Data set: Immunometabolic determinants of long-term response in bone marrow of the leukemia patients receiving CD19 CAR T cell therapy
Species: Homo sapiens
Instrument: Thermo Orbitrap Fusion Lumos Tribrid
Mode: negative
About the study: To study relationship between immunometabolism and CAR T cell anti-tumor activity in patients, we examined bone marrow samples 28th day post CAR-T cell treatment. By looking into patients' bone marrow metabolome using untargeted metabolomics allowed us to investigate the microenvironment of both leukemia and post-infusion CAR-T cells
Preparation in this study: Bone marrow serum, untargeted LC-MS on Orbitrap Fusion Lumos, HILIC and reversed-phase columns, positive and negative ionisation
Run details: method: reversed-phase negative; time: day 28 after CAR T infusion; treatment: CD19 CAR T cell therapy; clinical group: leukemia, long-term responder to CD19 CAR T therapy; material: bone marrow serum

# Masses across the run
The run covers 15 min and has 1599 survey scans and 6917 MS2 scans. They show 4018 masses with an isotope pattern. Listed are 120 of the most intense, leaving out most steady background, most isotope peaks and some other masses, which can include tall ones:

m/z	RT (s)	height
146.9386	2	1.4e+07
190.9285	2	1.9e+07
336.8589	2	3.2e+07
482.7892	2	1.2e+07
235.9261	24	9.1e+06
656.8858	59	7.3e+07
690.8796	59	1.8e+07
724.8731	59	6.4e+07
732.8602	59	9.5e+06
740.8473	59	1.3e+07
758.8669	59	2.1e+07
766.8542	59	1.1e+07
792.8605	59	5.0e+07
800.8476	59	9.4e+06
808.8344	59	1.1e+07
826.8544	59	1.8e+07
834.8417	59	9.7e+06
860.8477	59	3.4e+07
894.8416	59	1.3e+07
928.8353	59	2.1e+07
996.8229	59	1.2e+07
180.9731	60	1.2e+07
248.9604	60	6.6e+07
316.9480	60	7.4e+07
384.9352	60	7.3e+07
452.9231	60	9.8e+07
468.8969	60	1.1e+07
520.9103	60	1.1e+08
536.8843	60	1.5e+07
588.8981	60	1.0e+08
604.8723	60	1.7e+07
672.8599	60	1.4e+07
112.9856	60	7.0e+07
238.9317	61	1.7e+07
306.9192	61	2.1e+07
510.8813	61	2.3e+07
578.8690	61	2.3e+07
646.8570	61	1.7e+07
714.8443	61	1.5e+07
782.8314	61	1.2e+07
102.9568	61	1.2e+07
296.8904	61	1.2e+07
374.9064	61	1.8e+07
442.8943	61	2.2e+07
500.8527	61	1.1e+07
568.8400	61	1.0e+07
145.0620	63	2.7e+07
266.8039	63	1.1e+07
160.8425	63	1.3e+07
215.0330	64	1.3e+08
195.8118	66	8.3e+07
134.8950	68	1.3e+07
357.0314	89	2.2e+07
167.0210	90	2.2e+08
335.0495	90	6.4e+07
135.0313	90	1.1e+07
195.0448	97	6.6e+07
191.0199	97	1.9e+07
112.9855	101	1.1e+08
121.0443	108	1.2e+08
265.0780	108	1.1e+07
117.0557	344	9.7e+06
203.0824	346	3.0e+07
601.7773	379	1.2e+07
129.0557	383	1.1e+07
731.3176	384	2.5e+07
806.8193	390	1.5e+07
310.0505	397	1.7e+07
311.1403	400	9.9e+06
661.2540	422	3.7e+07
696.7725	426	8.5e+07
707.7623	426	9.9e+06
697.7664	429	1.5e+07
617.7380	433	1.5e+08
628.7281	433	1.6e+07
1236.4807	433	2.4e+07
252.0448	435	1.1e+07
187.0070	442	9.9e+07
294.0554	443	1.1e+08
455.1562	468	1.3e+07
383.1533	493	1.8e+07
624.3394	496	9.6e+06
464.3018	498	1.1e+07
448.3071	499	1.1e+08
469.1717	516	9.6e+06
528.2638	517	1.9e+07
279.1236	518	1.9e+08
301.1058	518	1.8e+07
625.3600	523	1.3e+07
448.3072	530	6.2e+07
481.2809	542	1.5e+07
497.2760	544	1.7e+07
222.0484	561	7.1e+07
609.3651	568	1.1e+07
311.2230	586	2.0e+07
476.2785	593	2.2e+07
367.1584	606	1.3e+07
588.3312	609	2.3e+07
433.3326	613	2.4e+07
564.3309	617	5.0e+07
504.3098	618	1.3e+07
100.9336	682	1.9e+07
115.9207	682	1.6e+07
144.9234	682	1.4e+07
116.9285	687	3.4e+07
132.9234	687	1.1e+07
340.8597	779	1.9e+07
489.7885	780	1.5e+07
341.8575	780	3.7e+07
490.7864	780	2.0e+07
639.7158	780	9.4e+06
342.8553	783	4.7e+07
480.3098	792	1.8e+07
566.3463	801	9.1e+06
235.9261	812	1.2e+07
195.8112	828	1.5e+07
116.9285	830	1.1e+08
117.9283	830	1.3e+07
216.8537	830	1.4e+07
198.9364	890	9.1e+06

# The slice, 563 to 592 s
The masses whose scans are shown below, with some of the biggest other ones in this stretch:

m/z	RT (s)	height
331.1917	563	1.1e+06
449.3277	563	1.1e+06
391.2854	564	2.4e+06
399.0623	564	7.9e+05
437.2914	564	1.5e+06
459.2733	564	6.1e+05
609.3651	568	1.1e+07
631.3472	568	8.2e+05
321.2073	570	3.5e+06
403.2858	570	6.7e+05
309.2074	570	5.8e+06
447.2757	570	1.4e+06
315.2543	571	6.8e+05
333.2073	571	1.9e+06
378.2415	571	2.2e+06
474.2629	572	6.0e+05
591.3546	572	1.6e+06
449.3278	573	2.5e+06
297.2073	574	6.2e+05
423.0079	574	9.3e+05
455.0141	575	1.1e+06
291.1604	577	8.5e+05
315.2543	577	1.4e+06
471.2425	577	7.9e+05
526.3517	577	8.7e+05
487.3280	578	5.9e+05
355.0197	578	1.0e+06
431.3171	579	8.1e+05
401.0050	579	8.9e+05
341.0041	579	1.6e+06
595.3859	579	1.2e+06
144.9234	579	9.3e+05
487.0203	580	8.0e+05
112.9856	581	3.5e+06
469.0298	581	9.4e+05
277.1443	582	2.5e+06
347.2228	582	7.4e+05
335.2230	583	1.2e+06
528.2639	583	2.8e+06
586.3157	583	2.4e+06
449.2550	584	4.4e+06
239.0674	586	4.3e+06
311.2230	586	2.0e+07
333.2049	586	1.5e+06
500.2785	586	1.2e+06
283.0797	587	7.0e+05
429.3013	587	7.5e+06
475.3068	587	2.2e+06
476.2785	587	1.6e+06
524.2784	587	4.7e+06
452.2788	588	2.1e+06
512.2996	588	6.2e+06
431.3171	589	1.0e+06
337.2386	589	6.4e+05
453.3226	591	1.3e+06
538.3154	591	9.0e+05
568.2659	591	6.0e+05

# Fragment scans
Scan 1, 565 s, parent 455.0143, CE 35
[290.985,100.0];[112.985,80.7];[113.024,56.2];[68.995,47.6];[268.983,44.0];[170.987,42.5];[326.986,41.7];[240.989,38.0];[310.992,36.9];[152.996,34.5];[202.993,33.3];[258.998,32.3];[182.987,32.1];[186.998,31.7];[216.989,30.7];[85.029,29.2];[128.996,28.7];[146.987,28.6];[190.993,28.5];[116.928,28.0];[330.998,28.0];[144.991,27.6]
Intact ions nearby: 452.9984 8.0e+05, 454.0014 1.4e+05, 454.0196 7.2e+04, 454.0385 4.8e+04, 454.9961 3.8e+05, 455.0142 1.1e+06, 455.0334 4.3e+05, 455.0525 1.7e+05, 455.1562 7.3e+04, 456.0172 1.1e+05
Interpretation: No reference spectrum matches. No confident formula.

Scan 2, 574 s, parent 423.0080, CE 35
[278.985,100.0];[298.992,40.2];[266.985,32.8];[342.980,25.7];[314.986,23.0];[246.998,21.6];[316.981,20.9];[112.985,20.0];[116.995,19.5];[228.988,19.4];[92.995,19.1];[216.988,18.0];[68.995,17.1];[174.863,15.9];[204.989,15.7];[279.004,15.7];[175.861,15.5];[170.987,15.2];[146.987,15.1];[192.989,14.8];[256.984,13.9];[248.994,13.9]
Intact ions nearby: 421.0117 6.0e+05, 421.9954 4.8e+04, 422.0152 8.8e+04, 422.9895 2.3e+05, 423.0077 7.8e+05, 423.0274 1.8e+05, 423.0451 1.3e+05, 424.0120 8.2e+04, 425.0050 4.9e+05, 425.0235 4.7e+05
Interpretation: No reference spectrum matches. No confident formula.

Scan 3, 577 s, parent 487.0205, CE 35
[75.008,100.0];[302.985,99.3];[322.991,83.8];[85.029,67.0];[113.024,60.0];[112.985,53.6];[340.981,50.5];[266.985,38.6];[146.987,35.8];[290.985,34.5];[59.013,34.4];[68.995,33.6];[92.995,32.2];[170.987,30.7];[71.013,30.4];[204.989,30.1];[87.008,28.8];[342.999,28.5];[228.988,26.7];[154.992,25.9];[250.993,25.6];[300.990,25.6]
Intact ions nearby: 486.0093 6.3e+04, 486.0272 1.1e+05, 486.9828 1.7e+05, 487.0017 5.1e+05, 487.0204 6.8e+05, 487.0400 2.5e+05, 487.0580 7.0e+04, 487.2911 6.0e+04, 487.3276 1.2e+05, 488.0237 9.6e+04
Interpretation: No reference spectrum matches. No confident formula. The spectrum may be mixed.

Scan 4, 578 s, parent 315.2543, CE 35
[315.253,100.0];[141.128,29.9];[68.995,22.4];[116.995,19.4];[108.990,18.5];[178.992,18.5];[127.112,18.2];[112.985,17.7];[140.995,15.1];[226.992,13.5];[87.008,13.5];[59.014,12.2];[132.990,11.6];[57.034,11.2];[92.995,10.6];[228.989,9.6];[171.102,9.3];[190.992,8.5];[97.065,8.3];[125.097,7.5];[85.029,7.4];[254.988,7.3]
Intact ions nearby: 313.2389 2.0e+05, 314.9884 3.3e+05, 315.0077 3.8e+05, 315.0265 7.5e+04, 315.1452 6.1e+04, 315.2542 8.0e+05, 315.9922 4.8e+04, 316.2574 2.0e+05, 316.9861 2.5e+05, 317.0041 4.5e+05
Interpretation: [M-H]- of C18H36O4; probably 9,10-Dihydroxystearic acid, CCCCCCCCC(O)C(O)CCCCCCCC(=O)O or a near isomer. The spectrum may be mixed.

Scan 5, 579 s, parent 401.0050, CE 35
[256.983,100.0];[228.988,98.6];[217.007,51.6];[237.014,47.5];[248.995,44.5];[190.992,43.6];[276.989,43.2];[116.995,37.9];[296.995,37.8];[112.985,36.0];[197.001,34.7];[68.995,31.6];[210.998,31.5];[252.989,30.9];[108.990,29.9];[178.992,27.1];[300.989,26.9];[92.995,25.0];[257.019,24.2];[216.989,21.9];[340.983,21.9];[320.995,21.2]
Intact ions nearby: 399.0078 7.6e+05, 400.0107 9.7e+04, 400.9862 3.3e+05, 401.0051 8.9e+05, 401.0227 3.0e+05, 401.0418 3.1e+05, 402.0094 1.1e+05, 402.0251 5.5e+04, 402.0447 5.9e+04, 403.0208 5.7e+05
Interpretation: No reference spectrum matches. No confident formula. The spectrum may be mixed.

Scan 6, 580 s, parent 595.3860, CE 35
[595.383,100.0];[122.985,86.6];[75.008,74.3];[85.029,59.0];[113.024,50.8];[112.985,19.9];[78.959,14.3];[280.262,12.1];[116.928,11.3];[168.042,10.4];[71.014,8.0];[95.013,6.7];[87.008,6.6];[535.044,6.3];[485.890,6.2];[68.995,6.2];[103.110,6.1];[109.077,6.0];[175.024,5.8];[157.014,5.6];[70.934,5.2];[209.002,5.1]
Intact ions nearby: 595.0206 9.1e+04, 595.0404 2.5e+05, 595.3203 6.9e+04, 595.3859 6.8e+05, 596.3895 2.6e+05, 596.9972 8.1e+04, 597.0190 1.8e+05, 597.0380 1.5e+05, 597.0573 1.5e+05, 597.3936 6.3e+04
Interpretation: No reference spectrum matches. No confident formula.

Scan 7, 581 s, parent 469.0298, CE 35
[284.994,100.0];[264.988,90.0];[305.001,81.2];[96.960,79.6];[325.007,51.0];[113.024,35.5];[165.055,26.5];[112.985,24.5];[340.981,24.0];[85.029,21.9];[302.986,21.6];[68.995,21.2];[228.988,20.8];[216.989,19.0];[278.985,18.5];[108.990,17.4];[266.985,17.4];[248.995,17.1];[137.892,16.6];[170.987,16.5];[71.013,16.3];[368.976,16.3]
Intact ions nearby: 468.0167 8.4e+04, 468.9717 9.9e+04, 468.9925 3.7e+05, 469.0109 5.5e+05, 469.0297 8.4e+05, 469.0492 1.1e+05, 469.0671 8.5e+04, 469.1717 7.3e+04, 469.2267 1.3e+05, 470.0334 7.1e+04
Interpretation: Reads as metal adduct ion. Confidence 0.53. The spectrum may be mixed.

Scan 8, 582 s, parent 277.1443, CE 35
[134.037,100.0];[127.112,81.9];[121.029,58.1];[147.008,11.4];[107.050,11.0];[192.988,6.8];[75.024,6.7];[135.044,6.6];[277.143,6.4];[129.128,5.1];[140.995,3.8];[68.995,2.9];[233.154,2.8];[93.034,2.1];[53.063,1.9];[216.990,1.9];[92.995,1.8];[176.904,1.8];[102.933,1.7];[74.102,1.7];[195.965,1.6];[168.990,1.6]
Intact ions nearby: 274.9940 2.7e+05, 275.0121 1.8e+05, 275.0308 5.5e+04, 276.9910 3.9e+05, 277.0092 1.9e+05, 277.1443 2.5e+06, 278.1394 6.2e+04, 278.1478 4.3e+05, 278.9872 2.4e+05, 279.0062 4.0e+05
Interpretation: Ion C16H21O4-, likely [M-H]- of C16H22O4; structure open. Confidence 0.98.
Assigned peaks:
- 107.050 C7H7O-
- 121.029 C7H5O2-
- 127.112 C8H15O-
- 129.128 C8H17O-
- 134.037 C8H6O2-•
- 135.044 C8H7O2-
- 277.143 precursor

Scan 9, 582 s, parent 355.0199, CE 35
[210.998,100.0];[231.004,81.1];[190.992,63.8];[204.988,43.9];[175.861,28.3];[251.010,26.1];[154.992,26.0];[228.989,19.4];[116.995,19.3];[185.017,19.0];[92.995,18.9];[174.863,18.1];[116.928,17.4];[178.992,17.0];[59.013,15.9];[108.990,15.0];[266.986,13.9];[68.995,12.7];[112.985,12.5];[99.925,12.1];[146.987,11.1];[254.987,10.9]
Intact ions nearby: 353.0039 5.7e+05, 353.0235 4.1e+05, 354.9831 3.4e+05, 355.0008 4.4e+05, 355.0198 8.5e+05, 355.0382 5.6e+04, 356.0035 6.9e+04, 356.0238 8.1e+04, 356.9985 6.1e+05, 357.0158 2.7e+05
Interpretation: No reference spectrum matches. No confident formula.

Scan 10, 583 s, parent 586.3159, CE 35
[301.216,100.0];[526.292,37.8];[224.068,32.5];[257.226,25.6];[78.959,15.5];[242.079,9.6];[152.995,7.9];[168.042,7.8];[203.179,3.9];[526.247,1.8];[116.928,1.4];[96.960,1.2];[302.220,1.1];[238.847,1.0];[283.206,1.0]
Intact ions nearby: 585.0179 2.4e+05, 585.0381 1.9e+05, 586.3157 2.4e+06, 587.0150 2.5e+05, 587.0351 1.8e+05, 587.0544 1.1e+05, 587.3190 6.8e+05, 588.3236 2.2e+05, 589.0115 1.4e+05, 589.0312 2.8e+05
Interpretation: Lipid: LPC 20:5 (C28H48NO7P, [M+HCOO]-).
Assigned peaks:
- 78.959 O3P-
- 152.995 C3H6O5P-
- 168.042 C4H11NO4P-
- 224.068 C7H15NO5P-
- 242.079 C7H17NO6P-
- 257.226 C19H29-
- 301.216 C20H29O2-
- 526.292 C27H45NO7P- (C2H4O2 lost)

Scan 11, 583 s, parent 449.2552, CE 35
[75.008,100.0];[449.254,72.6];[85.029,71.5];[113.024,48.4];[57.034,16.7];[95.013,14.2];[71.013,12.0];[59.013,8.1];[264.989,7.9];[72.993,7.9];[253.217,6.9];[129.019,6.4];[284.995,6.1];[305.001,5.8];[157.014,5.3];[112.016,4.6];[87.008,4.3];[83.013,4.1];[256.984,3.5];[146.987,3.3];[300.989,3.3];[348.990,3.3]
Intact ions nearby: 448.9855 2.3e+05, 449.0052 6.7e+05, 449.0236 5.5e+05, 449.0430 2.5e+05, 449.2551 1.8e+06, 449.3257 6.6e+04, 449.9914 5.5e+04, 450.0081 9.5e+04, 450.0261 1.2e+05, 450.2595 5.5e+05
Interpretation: Tentatively CC12C=CCC1C1CCC3CC(OC4OC(C(=O)O)C(O)C(O)C4O)CCC3(C)C1CC2 or a related isomer (C25H38O7, [M-H]-). Confidence 0.50. The spectrum may be mixed.
Structure candidates for C25H38O7 [M-H]-, most likely first:
- CC12C=CCC1C1CCC3CC(OC4OC(C(=O)O)C(O)C(O)C4O)CCC3(C)C1CC2: 22%
- something else: 78%
Assigned peaks:
- 57.034 C3H5O-
- 59.013 C2H3O2-
- 71.013 C3H3O2-
- 72.993 C2HO3-
- 75.008 C2H3O3-
- 83.013 C4H3O2-
- 85.029 C4H5O2-
- 87.008 C3H3O3-
- 95.013 C5H3O2-
- 113.024 C5H5O3-
- 129.019 C5H5O4-
- 157.014 C6H5O5-
- 253.217 C16H29O2-
- 449.254 precursor

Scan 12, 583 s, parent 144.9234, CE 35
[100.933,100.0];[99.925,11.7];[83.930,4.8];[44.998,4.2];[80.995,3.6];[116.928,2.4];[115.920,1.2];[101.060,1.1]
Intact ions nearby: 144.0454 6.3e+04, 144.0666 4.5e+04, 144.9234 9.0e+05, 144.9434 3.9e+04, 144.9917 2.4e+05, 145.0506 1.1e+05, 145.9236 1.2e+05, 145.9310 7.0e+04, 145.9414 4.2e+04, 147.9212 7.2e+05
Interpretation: Reads as inorganic or metal-containing ion. Confidence 0.80.

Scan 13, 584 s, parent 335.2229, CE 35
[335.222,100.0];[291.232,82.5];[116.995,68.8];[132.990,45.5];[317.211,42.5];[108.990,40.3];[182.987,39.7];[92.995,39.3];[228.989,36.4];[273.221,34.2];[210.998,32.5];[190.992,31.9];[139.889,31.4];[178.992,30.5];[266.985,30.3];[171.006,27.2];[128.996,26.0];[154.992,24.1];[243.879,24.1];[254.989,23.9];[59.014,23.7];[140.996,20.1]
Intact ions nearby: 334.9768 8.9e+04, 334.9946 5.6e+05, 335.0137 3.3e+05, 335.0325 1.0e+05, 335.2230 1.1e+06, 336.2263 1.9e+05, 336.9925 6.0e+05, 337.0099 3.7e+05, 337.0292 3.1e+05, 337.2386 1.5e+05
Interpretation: Ion C20H31O4-, likely [M-H]- of C20H32O4; structure open. Some main peaks are unassigned, so the spectrum may be mixed. The spectrum may be mixed.

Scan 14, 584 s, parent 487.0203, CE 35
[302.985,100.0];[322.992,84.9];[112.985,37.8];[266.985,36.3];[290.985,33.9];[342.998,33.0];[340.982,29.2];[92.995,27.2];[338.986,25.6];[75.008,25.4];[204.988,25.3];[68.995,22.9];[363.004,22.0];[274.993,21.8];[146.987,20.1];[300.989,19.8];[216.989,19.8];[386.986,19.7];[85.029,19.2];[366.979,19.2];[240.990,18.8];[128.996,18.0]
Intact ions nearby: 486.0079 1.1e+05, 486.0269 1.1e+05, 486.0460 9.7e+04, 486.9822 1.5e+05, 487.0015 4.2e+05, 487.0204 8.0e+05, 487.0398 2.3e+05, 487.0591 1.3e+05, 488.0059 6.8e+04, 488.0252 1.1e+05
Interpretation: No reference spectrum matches. No confident formula. The spectrum may be mixed.

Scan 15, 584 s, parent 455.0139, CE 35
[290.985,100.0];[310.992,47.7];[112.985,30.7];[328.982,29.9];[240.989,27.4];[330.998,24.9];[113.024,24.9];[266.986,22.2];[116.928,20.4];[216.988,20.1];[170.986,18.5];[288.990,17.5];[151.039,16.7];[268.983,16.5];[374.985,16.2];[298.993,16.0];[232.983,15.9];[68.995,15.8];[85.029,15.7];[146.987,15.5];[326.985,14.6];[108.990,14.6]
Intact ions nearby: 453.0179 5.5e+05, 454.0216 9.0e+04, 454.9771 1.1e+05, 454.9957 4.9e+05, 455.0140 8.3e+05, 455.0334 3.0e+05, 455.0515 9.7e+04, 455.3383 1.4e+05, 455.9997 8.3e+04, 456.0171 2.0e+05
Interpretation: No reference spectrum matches. No confident formula. The spectrum may be mixed.

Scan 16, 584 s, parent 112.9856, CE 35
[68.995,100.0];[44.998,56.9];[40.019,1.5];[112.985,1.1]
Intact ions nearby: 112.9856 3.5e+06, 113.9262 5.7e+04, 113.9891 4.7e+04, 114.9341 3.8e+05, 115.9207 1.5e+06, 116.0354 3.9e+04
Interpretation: Likely Trifluoroacetic acid, O=C(O)C(F)(F)F (C2HF3O2, [M-H]-). Confidence 0.81.
Structure candidates for C2HF3O2 [M-H]-, most likely first:
- Trifluoroacetic acid, O=C(O)C(F)(F)F: 81%
- something else: 19%
Assigned peaks:
- 68.995 CF3- (CO2 lost)
- 112.985 precursor

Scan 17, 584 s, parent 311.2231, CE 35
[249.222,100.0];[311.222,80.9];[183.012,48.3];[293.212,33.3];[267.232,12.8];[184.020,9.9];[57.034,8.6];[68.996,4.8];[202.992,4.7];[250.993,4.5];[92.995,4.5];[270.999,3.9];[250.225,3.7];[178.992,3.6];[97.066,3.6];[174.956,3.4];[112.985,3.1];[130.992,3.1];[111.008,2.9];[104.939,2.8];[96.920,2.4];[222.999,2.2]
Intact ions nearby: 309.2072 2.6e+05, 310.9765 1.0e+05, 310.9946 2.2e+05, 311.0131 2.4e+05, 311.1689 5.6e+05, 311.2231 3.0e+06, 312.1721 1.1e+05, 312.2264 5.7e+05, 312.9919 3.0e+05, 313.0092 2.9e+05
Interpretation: Tentatively the lipid FA 18:2;O2 (C18H32O4, [M-H]-). Confidence 0.68.
Assigned peaks:
- 57.034 C3H5O-
- 249.222 C17H29O- (CH2O3 lost)
- 267.232 C17H31O2- (CO2 lost)
- 311.222 precursor

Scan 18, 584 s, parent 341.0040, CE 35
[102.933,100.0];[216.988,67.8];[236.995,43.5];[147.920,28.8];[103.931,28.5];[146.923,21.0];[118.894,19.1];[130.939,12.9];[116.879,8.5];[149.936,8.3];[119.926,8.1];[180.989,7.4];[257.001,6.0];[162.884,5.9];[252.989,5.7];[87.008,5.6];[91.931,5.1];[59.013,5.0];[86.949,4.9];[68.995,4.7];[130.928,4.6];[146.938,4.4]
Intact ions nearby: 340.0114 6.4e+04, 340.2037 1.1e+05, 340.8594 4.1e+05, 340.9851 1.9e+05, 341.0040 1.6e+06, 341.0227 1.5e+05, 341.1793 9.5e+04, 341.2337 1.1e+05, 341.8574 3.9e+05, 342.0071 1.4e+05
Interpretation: Reads as nickel adduct ion (NiC10H11N4O6-). Confidence 0.56.

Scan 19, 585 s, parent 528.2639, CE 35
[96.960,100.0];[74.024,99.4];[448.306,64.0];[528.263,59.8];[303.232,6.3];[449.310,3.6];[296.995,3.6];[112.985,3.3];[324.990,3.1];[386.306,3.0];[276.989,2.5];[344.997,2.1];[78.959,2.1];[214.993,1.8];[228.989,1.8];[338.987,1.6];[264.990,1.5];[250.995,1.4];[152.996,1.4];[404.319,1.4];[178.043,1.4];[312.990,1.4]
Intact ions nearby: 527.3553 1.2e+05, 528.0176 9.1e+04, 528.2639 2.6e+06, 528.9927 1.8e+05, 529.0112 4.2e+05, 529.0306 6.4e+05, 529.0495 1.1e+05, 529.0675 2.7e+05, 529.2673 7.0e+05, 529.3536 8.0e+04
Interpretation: Tentatively CC(CCC(=O)NCC(=O)O)C1CCC2C3C(O)CC4CC(OS(=O)(=O)O)CCC4(C)C3CCC12C or a related isomer (C26H43NO8S, [M-H]-). Confidence 0.51. Class: Steroids and steroid derivatives.
Structure candidates for C26H43NO8S [M-H]-, most likely first:
- CC(CCC(=O)NCC(=O)O)C1CCC2C3C(O)CC4CC(OS(=O)(=O)O)CCC4(C)C3CCC12C: 25%
- glycochenodeoxycholic acid 7-sulfate, CC(CCC(=O)NCC(=O)O)C1CCC2C3C(OS(=O)(=O)O)CC4CC(O)CCC4(C)C3CCC12C: 12%
- glycodeoxycholic acid 3-sulfate, CC(CCC(=O)NCC(=O)O)C1CCC2C3CCC4CC(OS(=O)(=O)O)CCC4(C)C3CC(O)C12C: 5%
- something else: 58%
Assigned peaks:
- 74.024 C2H4NO2-
- 96.960 HO4S-
- 528.263 precursor

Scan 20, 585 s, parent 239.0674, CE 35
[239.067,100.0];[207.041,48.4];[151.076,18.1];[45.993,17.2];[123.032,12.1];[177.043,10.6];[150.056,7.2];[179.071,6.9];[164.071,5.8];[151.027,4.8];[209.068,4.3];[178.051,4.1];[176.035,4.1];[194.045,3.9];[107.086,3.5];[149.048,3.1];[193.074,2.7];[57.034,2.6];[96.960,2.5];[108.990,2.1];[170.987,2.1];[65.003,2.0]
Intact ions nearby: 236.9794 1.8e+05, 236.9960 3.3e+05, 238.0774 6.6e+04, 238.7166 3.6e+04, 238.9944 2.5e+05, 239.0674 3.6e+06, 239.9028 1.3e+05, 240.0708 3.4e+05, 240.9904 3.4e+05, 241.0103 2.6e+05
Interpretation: The ion is C10H11N2O5-. Confidence 1.00.
Assigned peaks:
- 57.034 C3H5O-
- 65.003 C4HO-
- 107.086 C8H11-
- 123.032 C6H5NO2-•
- 150.056 C8H8NO2- (C2H3NO3 lost)
- 151.027 C7H5NO3-•
- 151.076 C9H11O2- (CN2O3 lost)
- 164.071 C9H10NO2- (CHNO3 lost)
- 176.035 C9H6NO3- (CH5NO2 lost)
- 177.043 C9H7NO3-•
- 178.051 C9H8NO3- (CH3NO2 lost)
- 194.045 C9H8NO4- (CH3NO lost)
- 207.041 C9H7N2O4- (CH4O lost)
- 239.067 precursor

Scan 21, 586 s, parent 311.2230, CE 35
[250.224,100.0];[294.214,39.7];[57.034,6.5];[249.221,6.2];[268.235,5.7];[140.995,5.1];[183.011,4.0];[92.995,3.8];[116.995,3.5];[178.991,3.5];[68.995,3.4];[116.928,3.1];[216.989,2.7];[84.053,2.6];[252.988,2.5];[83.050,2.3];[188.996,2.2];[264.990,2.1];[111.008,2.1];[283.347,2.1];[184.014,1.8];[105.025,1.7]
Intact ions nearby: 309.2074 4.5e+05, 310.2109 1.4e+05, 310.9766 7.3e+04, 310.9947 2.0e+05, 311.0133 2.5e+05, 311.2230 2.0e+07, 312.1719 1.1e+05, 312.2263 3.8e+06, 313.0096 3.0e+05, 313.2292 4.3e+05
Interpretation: The ion is C18H31O4-. This scan alone may not settle the call. Some main peaks are unassigned, so the spectrum may be mixed.

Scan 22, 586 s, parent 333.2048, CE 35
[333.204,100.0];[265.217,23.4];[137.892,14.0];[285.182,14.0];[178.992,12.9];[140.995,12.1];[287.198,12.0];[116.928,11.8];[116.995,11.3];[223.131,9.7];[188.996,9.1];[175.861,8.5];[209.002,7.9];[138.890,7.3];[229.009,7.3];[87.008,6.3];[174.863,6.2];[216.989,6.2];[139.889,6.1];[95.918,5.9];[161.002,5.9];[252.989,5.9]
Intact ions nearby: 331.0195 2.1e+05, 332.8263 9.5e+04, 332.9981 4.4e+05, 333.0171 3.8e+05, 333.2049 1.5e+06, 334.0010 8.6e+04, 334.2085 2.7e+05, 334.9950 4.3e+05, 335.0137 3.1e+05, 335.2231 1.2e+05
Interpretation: Elutes with scan 17, and together they fit one molecule, C18H32O4, as [M-H]- there and [M+Na-2H]- here. That would make the ion C18H30NaO4-.

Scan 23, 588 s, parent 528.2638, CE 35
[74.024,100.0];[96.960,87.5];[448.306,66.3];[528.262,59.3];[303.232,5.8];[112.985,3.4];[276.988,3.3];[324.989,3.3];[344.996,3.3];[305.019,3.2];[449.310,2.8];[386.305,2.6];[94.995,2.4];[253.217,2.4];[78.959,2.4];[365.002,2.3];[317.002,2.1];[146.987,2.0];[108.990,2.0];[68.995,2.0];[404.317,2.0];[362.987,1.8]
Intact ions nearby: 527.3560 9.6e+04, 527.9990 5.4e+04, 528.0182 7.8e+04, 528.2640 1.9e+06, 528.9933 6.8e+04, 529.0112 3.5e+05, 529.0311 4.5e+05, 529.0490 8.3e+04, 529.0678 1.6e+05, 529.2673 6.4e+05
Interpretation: Tentatively CC(CCC(=O)NCC(=O)O)C1CCC2C3C(O)CC4CC(OS(=O)(=O)O)CCC4(C)C3CCC12C or a related isomer (C26H43NO8S, [M-H]-). Confidence 0.51.
Structure candidates for C26H43NO8S [M-H]-, most likely first:
- CC(CCC(=O)NCC(=O)O)C1CCC2C3C(O)CC4CC(OS(=O)(=O)O)CCC4(C)C3CCC12C: 25%
- glycochenodeoxycholic acid 7-sulfate, CC(CCC(=O)NCC(=O)O)C1CCC2C3C(OS(=O)(=O)O)CC4CC(O)CCC4(C)C3CCC12C: 12%
- glycodeoxycholic acid 3-sulfate, CC(CCC(=O)NCC(=O)O)C1CCC2C3CCC4CC(OS(=O)(=O)O)CCC4(C)C3CC(O)C12C: 5%
- something else: 58%
Assigned peaks:
- 74.024 C2H4NO2-
- 96.960 HO4S-
- 303.232 C20H31O2-
- 448.306 C26H42NO5- (SO3 lost)
- 528.262 precursor

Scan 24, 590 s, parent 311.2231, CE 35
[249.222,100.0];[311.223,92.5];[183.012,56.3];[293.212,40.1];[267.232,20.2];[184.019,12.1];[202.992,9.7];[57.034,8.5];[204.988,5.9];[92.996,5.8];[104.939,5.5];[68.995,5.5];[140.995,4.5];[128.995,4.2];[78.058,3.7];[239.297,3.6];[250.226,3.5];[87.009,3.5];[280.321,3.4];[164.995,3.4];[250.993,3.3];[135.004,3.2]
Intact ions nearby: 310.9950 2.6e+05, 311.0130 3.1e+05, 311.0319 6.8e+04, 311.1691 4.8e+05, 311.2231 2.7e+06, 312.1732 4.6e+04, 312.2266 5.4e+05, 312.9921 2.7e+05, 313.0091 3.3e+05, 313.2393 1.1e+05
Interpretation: Tentatively the lipid FA 18:2;O2 (C18H32O4, [M-H]-). Confidence 0.67.
Assigned peaks:
- 57.034 C3H5O-
- 249.222 C17H29O- (CH2O3 lost)
- 267.232 C17H31O2- (CO2 lost)
- 311.223 precursor

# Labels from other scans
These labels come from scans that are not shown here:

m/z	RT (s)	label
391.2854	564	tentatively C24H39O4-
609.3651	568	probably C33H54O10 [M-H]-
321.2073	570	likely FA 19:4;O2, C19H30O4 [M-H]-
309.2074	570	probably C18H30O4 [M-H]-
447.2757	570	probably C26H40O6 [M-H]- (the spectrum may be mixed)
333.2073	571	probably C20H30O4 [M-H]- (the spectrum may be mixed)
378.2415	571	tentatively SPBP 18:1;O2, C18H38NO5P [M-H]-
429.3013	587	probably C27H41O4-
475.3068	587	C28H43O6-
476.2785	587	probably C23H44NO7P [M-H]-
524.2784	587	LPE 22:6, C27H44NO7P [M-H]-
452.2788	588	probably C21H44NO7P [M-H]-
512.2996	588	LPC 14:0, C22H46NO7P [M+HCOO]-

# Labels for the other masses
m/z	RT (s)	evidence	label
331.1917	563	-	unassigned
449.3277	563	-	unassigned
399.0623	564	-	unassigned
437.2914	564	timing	probably [M+HCOO]- of the molecule that gives 391.2854 (tentatively C24H40O4)
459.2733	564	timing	probably [M-H+HCOONa]- of the molecule that gives 391.2854 (tentatively C24H40O4)
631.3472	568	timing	probably [M+Na-2H]- of the molecule that gives 609.3651 (C33H54O10)
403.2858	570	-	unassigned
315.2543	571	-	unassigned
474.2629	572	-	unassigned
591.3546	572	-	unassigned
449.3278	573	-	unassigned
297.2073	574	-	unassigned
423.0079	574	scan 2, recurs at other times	unassigned (perhaps background, or a peak's tail)
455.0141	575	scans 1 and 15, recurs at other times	unassigned (perhaps background, or a peak's tail)
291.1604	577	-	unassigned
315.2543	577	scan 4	likely 9,10-Dihydroxystearic acid or an isomer, C18H36O4 [M-H]- (the spectrum may be mixed)
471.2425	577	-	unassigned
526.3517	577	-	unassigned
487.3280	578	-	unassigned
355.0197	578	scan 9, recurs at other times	unassigned (perhaps background, or a peak's tail)
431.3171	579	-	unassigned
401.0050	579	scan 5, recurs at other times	unassigned (perhaps background, or a peak's tail)
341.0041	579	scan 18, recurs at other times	probably a nickel adduct ion (perhaps background, or a peak's tail)
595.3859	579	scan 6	unassigned
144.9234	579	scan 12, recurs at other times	probably an inorganic or metal-containing ion (perhaps background, or a peak's tail)
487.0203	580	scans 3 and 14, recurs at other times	unassigned (perhaps background, or a peak's tail)
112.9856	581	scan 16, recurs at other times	likely Trifluoroacetic acid, C2HF3O2 [M-H]-, usually a lab contaminant (perhaps background, or a peak's tail)
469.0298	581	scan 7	probably a metal adduct ion
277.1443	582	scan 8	probably C16H22O4 [M-H]-
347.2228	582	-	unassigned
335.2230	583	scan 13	probably C20H32O4 [M-H]- (the spectrum may be mixed)
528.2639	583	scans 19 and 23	tentatively CC(CCC(=O)NCC(=O)O)C1CCC2C3C(O)CC4CC(OS(=O)(=O)O)CCC4(C)C3CCC12C or an isomer, C26H43NO8S [M-H]-
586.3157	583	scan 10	LPC 20:5, C28H48NO7P [M+HCOO]-
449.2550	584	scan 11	tentatively CC12C=CCC1C1CCC3CC(OC4OC(C(=O)O)C(O)C(O)C4O)CCC3(C)C1CC2 or an isomer, C25H38O7 [M-H]- (the spectrum may be mixed)
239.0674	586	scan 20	C10H11N2O5-
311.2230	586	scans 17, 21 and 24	tentatively FA 18:2;O2, C18H32O4 [M-H]-
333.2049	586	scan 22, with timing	probably [M+Na-2H]- of the molecule that gives 311.2230 (tentatively FA 18:2;O2)
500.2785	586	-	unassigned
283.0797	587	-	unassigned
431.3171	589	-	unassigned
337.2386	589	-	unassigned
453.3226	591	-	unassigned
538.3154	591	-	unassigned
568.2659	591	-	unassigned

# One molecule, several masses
- At 564 s, 3 masses probably come from one molecule, C24H40O4: 391.2854 [M-H]-, 437.2914 [M+HCOO]- and 459.2733 [M-H+HCOONa]-.
- At 568 s, 2 masses probably come from one molecule, C33H54O10: 609.3651 [M-H]- and 631.3472 [M+Na-2H]-.
- At 586 s, 2 masses probably come from one molecule, tentatively FA 18:2;O2 (C18H32O4): 311.2230 [M-H]- and 333.2049 [M+Na-2H]-.